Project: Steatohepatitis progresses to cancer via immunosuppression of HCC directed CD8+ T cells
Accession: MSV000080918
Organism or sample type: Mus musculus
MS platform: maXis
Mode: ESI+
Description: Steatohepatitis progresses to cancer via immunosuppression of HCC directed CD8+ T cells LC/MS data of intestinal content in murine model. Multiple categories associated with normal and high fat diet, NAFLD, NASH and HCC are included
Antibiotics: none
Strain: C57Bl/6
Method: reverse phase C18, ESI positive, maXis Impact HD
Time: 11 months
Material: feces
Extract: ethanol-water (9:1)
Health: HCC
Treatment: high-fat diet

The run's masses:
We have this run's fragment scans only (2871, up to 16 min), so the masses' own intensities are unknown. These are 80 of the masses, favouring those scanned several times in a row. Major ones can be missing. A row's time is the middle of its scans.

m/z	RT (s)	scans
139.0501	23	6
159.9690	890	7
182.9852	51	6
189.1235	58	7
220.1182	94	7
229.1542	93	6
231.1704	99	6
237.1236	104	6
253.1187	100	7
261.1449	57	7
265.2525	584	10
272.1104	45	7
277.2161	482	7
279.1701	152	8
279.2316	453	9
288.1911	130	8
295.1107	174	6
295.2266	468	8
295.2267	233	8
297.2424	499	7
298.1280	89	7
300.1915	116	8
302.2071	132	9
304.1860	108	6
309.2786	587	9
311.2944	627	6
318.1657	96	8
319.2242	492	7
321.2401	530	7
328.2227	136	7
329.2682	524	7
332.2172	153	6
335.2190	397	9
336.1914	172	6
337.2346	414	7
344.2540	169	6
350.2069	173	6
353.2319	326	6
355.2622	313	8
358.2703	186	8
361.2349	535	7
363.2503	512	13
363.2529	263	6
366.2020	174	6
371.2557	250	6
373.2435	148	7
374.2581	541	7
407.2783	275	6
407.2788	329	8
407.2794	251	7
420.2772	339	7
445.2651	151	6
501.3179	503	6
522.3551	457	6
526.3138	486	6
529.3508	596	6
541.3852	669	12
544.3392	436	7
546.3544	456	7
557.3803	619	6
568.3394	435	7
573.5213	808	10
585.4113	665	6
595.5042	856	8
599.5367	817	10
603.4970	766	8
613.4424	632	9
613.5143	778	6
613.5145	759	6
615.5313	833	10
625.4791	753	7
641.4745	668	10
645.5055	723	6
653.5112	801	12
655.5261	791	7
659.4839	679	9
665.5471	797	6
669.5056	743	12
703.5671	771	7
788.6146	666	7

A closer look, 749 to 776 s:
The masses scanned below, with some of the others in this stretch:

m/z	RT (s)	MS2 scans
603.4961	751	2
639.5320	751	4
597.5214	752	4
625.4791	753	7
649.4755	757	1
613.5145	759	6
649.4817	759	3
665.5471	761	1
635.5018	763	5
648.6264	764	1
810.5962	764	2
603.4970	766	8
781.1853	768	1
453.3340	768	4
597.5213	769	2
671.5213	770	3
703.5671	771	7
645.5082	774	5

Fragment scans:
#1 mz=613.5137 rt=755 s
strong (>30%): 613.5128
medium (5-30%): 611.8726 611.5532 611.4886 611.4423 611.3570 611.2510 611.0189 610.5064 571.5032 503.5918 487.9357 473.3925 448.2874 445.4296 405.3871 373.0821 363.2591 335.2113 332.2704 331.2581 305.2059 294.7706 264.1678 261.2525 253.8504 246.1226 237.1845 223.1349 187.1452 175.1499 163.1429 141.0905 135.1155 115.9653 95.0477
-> Mass differences fit C2H2O to 571.5032. Small ions: 163.1429 C7H19N2O2+, 141.0905 C8H13O2+.

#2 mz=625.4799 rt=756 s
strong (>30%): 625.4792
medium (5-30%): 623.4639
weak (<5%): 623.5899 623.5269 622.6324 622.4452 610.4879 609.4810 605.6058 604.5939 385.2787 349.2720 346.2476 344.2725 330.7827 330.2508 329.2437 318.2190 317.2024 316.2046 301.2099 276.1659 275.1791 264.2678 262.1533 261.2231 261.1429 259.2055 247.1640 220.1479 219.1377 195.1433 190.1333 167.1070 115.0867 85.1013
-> Ion formula C38H66NaO5+; adduct and structure open. Another ion of the same compound would help confirm this.

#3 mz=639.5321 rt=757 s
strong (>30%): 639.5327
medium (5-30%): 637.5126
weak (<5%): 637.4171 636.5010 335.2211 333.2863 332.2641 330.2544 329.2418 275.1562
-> Best ion formula, uncertain: C40H72NaO4+. Another ion of the same compound would help confirm this.

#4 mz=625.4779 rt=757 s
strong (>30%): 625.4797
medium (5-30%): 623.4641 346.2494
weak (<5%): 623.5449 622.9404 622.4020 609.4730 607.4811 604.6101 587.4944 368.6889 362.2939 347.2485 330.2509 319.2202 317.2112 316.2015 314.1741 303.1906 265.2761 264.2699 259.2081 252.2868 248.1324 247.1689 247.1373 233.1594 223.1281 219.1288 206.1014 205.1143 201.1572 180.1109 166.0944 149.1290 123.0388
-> Best ion formula, uncertain: C38H66NaO5+. Another ion of the same compound would help confirm this.

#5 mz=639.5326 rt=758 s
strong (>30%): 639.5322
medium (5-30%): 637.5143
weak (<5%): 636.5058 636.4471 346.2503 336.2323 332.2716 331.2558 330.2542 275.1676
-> Best ion formula, uncertain: C40H72NaO4+. Another ion of the same compound would help confirm this.

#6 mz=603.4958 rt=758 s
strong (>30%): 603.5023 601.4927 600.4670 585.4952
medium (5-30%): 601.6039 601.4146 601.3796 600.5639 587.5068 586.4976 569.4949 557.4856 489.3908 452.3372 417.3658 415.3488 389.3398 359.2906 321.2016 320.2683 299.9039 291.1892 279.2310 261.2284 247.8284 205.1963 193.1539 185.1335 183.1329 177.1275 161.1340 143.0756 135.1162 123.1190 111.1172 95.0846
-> Small ions: 135.1162 C10H15+, 111.1172 C8H15+, 95.0846 C7H11+.

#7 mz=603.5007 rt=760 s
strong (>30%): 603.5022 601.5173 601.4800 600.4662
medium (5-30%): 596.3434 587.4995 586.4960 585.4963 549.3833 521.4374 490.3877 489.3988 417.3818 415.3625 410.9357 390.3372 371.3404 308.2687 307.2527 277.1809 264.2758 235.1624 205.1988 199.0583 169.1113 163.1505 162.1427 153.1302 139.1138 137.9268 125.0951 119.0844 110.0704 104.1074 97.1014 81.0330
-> Best ion formula, uncertain: C38H67O5+. A better scan would help confirm this.

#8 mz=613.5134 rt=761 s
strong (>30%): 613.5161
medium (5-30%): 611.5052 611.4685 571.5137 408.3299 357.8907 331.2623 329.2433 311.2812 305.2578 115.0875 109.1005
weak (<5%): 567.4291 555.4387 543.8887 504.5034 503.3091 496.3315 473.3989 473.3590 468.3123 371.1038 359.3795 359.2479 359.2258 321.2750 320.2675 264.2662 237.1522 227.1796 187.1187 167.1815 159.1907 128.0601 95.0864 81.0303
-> Best ion formula, uncertain: C38H70NaO4+. Another ion of the same compound would help confirm this.

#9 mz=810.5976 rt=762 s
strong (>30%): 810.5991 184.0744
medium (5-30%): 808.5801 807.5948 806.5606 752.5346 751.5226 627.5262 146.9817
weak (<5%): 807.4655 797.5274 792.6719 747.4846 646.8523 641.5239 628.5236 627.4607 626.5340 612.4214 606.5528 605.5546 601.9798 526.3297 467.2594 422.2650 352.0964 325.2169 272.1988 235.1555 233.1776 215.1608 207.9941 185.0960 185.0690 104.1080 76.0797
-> A weak lead: PC 38:4, C46H84NO8P, [M+H]+.
Peak formulas, by exact mass: 751.5226 C43H76O8P+; 810.5991 precursor

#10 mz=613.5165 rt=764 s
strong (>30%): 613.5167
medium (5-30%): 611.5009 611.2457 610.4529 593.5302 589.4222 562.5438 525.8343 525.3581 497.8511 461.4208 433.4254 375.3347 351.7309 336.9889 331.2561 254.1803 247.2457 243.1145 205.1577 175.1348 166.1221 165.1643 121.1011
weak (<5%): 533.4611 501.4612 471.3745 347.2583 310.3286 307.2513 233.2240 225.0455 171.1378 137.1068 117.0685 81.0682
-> Ion formula C38H70NaO4+; adduct and structure open. Another ion of the same compound would help confirm this.

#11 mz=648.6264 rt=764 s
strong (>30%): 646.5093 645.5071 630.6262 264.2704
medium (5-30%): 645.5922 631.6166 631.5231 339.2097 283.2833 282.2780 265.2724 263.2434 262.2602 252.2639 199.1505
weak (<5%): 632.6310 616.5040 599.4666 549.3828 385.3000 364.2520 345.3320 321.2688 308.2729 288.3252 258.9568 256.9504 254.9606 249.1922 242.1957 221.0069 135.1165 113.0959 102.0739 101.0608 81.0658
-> Ion formula C42H82NO3+; adduct and structure open. A better scan would help confirm this. Much of the strong signal is not assigned to this ion.

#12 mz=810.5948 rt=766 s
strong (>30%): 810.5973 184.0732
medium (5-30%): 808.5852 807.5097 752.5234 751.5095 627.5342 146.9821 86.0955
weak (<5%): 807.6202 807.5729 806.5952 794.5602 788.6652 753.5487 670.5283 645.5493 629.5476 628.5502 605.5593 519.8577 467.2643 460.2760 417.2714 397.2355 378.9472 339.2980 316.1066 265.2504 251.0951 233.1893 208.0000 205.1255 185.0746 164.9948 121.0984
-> Best ion formula, uncertain: C44H86NNaO8P+. Another ion of the same compound would help confirm this.
Peak formulas, by exact mass: 86.0955 C5H12N+; 146.9821 C2H5NaO4P+; 627.5342 C41H71O4+; 810.5973 precursor

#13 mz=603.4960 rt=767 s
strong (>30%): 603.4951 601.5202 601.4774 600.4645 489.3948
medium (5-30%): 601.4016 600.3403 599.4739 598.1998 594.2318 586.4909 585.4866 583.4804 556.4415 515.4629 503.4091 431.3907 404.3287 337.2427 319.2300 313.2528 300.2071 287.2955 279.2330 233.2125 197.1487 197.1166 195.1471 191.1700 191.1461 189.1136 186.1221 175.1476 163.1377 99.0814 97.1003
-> Best ion formula, uncertain: C38H67O5+. A better scan would help confirm this.

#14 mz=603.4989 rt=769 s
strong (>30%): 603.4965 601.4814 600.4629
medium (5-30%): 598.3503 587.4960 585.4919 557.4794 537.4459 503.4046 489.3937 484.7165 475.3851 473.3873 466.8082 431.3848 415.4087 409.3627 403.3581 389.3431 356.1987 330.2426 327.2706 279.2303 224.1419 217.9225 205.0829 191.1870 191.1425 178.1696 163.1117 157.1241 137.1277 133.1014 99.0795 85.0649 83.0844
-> Ion formula C38H67O5+; adduct and structure open.

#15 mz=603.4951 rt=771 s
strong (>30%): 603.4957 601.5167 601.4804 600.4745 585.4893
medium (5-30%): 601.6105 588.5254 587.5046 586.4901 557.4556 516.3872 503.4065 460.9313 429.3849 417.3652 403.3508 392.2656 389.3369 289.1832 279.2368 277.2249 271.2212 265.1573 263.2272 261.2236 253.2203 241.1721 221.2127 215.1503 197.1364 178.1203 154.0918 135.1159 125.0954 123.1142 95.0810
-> Ion formula C38H67O5+; adduct and structure open. A better scan would help confirm this.

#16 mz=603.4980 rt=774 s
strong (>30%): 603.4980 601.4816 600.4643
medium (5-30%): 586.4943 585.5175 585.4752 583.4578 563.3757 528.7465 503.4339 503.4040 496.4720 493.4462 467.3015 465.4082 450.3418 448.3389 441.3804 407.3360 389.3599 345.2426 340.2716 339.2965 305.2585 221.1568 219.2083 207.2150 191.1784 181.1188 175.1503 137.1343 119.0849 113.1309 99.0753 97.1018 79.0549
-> Best ion formula, uncertain: C38H67O5+.

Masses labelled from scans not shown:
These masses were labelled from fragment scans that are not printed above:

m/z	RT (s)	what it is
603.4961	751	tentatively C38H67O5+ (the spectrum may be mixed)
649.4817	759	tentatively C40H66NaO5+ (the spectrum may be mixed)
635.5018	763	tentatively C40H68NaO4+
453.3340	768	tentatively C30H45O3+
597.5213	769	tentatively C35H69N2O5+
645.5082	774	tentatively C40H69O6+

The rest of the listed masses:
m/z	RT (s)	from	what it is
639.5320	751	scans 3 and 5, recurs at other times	tentatively C40H72NaO4+ (perhaps background, or a peak's tail)
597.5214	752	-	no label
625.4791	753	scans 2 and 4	probably C38H66NaO5+
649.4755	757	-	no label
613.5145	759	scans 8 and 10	tentatively C38H70NaO4+
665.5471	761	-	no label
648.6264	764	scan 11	probably C42H82NO3+ (the spectrum may be mixed)
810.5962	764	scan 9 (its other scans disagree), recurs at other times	tentatively PC 38:4, C46H84NO8P [M+H]+ (perhaps background, or a peak's tail)
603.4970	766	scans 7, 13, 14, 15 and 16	tentatively C38H67O5+
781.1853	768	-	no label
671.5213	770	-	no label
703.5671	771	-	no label